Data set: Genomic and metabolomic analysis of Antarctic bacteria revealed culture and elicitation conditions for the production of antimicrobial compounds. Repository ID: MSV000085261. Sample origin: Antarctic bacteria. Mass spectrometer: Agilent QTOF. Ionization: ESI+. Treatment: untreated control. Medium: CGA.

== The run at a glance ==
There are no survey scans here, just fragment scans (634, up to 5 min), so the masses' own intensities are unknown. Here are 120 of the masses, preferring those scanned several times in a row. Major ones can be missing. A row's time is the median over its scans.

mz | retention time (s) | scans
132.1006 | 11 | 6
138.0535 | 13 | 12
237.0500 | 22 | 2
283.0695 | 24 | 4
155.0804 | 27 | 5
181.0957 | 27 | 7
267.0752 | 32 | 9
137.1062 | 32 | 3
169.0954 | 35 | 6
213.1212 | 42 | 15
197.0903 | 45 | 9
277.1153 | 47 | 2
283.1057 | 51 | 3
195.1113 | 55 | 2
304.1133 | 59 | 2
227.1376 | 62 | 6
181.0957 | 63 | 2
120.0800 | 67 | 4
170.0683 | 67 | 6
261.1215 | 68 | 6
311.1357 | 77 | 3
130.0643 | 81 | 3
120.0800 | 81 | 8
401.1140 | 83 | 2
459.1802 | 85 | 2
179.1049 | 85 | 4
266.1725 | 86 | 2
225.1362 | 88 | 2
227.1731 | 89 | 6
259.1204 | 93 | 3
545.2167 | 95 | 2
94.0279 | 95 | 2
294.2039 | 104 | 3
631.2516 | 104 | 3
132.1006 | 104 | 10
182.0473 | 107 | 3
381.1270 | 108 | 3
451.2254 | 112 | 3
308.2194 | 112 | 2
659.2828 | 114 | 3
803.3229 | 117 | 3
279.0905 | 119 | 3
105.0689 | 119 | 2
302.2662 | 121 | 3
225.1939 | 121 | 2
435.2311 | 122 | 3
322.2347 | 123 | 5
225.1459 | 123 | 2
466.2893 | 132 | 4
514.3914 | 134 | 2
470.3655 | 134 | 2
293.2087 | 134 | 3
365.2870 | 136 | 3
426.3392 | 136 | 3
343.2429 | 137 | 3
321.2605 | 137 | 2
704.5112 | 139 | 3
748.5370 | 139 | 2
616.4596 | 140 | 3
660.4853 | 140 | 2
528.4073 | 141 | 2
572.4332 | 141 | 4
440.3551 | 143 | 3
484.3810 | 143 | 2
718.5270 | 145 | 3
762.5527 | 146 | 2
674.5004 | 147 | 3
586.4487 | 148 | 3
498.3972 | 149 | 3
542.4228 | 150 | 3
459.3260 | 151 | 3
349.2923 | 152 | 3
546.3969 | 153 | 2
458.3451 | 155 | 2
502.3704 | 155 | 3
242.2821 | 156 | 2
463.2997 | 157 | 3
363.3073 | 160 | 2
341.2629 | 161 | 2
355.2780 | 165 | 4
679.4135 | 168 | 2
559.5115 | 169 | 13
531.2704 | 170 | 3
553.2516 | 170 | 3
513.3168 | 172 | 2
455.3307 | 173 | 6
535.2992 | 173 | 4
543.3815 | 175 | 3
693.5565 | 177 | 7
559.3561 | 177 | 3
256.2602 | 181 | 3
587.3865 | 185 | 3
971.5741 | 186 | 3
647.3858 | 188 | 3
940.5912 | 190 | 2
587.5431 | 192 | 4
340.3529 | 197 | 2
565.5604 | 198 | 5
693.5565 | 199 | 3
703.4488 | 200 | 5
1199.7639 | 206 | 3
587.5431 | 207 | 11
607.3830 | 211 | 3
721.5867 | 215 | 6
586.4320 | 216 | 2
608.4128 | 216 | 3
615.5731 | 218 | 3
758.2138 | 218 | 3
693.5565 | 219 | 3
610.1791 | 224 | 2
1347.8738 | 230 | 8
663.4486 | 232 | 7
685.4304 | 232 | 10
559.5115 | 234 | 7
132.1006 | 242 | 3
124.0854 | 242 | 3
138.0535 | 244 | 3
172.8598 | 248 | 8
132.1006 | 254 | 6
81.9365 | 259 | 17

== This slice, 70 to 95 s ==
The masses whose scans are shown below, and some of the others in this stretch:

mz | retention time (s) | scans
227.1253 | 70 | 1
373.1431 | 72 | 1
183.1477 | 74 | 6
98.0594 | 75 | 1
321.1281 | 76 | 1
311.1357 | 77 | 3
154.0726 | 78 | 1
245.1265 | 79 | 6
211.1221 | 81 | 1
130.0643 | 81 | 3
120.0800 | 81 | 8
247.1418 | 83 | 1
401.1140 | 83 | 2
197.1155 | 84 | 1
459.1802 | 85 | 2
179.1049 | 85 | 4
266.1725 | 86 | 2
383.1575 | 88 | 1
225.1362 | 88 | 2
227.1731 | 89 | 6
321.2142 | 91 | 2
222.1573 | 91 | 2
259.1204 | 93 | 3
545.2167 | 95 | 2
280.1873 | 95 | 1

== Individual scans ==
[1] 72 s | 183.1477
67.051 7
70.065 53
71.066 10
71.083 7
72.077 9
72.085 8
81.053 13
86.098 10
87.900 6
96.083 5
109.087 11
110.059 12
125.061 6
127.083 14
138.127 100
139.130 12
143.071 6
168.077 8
Composition C10H19N2O+; not identified further. This scan alone may not settle the call. (p = 0.92).
Fragment ions: m/z 70.065 C4H8N+; m/z 86.098 C5H12N+ (loss of C5H7NO); m/z 110.059 C6H8NO+ (loss of C4H11N); m/z 138.127 C9H16N+ (loss of CH3NO)

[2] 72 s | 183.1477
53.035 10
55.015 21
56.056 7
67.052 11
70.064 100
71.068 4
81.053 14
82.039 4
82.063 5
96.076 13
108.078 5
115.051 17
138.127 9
Ion C10H19N2O+, likely [M+H]+ of C10H18N2O; structure open. This scan alone may not settle the call. (p = 0.77).
Fragment ions: m/z 70.064 C4H8N+; m/z 82.063 C5H8N+; m/z 138.127 C9H16N+ (loss of CH3NO)

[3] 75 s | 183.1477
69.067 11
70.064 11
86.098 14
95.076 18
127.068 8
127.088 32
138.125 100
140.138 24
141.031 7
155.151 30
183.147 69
Composition C10H19N2O+; not identified further. This scan alone may not settle the call. Much of the strong signal is not assigned to this ion.

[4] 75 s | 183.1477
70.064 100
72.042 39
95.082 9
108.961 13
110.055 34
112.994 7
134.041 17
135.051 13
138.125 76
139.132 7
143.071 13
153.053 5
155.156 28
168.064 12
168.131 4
Composition C10H19N2O+; not identified further. This scan alone may not settle the call. Much of the strong signal is not assigned to this ion.

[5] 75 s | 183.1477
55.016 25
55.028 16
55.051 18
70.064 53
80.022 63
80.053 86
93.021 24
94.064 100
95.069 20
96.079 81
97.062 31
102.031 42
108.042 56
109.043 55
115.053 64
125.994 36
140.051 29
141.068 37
Composition C10H19N2O+; not identified further. This scan alone may not settle the call. Much of the strong signal is not assigned to this ion.

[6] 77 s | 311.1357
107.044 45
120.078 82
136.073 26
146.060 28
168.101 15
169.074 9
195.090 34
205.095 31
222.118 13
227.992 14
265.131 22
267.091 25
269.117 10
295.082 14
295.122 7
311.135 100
Best ion formula, uncertain: C18H19N2O3+. This scan alone may not settle the call. (p = 0.71).
Fragment ions: m/z 107.044 C2H7N2O3+; m/z 146.060 C9H8NO+; m/z 168.101 C9H14NO2+; m/z 169.074 C11H9N2+; m/z 195.090 C13H11N2+; m/z 205.095 C11H13N2O2+; m/z 265.131 C17H17N2O+ (loss of CH2O2); m/z 269.117 C17H17O3+ (loss of CH2N2); m/z 311.135 C18H19N2O3+ precursor
Candidates for C18H18N2O3 [M+H]+, with the chance of each: cyclo(L-Tyr-Phe), O=C1NC(Cc2ccc(O)cc2)C(=O)NC1Cc1ccccc1: 0.20; not listed: 0.80

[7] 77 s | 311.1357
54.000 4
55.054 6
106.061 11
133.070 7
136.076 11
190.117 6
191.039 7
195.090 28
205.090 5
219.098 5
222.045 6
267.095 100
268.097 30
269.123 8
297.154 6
Best ion formula, uncertain: C18H19N2O3+. This scan alone may not settle the call. Much of the strong signal is not assigned to this ion.

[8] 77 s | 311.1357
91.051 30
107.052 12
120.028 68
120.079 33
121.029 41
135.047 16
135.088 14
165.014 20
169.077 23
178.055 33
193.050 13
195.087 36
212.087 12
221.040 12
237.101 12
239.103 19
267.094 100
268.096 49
Best ion formula, uncertain: C18H19N2O3+. This scan alone may not settle the call. Much of the strong signal is not assigned to this ion.

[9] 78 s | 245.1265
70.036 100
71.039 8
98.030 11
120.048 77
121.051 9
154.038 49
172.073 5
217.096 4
Best ion formula, uncertain: C14H17N2O2+. This scan alone may not settle the call. Much of the strong signal is not assigned to this ion.

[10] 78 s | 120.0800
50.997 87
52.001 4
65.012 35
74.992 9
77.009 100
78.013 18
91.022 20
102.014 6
Best ion formula, uncertain: C8H10N+. This scan alone may not settle the call. Much of the strong signal is not assigned to this ion.

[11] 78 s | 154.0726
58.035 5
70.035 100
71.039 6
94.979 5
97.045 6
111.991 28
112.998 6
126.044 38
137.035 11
Best ion formula, uncertain: C5H8N5O+. This scan alone may not settle the call.

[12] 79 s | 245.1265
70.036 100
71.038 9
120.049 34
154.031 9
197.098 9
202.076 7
Best ion formula, uncertain: C14H17N2O2+. This scan alone may not settle the call.

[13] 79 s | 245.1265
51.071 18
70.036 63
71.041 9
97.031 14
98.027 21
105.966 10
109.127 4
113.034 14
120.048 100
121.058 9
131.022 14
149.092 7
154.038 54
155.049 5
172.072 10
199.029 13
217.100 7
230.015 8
Best ion formula, uncertain: C14H17N2O2+. This scan alone may not settle the call. Much of the strong signal is not assigned to this ion.

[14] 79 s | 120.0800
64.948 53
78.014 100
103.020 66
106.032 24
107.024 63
Best ion formula, uncertain: C8H10N+.

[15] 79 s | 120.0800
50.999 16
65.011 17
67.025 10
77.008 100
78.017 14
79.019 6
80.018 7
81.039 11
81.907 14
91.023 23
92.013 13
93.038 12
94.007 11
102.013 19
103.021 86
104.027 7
Best ion formula, uncertain: C8H10N+. Much of the strong signal is not assigned to this ion.

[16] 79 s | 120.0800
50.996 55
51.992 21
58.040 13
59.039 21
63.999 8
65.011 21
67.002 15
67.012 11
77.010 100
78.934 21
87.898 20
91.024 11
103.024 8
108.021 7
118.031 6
Best ion formula, uncertain: C8H10N+. This scan alone may not settle the call. Much of the strong signal is not assigned to this ion.

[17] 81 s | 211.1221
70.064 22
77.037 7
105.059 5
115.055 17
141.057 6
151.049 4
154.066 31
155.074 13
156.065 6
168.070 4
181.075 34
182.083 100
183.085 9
Tentatively 1-propyl-9H-pyrido[3,4-b]indole, CCCc1nccc2c1[nH]c1ccccc12 (C14H14N2, [M+H]+). (p = 0.63).
Fragment ions: m/z 70.064 C4H8N+; m/z 77.037 C6H5+; m/z 115.055 C9H7+ (loss of C5H8N2); m/z 154.066 C11H8N+ (loss of C3H7N); m/z 181.075 C12H9N2+ (loss of C2H6)
Candidates for C14H14N2 [M+H]+, with the chance of each: 1-propyl-9H-pyrido[3,4-b]indole, CCCc1nccc2c1[nH]c1ccccc12: 0.63; not listed: 0.37

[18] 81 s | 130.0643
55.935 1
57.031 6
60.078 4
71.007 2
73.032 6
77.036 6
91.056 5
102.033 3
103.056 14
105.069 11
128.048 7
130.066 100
Ion C9H8N+, likely [M+H]+ of C9H7N; structure open.

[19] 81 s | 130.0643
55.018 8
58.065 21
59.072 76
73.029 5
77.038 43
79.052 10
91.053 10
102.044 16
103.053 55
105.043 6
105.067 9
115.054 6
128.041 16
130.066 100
Composition C9H8N+; not identified further.

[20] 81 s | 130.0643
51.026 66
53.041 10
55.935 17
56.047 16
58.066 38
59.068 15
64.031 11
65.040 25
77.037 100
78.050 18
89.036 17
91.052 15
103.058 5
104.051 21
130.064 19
Composition C9H8N+; not identified further. This scan alone may not settle the call. Much of the strong signal is not assigned to this ion.

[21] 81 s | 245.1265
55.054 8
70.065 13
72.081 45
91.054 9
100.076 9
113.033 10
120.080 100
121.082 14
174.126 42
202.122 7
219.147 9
Best ion formula, uncertain: C12H18N2NaO2+. (p = 0.51).
Fragment ions: m/z 55.054 C4H7+; m/z 70.065 C4H8N+; m/z 72.081 C4H10N+; m/z 91.054 C7H7+; m/z 100.076 C5H10NO+; m/z 120.080 C8H10N+

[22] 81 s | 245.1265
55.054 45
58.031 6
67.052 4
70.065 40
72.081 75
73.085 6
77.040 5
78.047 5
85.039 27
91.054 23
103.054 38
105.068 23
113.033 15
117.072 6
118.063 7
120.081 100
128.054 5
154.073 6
Ion C14H17N2O2+, likely [M+H]+ of C14H16N2O2; structure open. (p = 0.86).
Fragment ions: m/z 55.054 C4H7+; m/z 70.065 C4H8N+; m/z 72.081 C4H10N+; m/z 77.040 C6H5+; m/z 85.039 C3H5N2O+; m/z 91.054 C7H7+; m/z 103.054 C8H7+; m/z 105.068 C8H9+; m/z 113.033 C4H5N2O2+; m/z 118.063 C8H8N+; m/z 120.081 C8H10N+

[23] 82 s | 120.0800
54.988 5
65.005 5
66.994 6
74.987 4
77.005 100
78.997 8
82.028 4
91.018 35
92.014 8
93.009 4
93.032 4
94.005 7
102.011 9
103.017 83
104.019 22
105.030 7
Best ion formula, uncertain: C8H10N+. This scan alone may not settle the call. Much of the strong signal is not assigned to this ion.

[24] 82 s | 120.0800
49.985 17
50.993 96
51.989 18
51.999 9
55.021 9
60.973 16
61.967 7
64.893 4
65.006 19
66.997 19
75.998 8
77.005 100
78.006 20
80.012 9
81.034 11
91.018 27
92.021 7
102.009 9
Best ion formula, uncertain: C8H10N+. This scan alone may not settle the call. Much of the strong signal is not assigned to this ion.

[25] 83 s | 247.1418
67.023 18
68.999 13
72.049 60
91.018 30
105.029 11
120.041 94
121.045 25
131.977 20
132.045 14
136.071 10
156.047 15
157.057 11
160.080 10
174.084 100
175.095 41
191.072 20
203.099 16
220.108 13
Best ion formula, uncertain: C14H19N2O2+. This scan alone may not settle the call. Much of the strong signal is not assigned to this ion.

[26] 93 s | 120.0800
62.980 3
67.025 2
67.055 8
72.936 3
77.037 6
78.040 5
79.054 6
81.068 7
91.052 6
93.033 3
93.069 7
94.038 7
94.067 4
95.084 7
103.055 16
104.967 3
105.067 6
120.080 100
Composition C8H10N+; not identified further.

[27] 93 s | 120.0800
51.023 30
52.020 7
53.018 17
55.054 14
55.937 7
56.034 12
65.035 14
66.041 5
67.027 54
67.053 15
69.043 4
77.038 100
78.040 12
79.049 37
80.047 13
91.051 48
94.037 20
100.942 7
Composition C8H10N+; not identified further. This scan alone may not settle the call. Much of the strong signal is not assigned to this ion.

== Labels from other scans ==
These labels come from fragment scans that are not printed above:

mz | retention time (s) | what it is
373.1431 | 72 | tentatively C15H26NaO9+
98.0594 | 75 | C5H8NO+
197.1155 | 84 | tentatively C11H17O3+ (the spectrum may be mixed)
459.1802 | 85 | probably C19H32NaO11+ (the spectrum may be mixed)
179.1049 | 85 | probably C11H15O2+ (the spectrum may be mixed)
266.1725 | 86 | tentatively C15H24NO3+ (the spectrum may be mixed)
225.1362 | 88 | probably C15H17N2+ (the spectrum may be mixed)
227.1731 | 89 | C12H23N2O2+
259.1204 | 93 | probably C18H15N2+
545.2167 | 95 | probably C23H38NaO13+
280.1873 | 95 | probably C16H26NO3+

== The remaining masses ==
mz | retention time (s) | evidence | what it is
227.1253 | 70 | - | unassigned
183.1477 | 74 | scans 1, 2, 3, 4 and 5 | probably C10H18N2O [M+H]+
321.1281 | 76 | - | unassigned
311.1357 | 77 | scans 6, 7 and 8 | tentatively C18H19N2O3+
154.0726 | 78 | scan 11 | tentatively C5H8N5O+
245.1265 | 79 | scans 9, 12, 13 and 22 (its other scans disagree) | probably C14H16N2O2 [M+H]+
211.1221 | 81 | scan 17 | tentatively 1-propyl-9H-pyrido[3,4-b]indole, C14H14N2 [M+H]+
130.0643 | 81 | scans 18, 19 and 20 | probably C9H7N [M+H]+
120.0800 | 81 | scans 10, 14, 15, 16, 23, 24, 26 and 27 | tentatively C8H10N+ (the spectrum may be mixed)
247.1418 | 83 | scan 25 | tentatively C14H19N2O2+ (the spectrum may be mixed)
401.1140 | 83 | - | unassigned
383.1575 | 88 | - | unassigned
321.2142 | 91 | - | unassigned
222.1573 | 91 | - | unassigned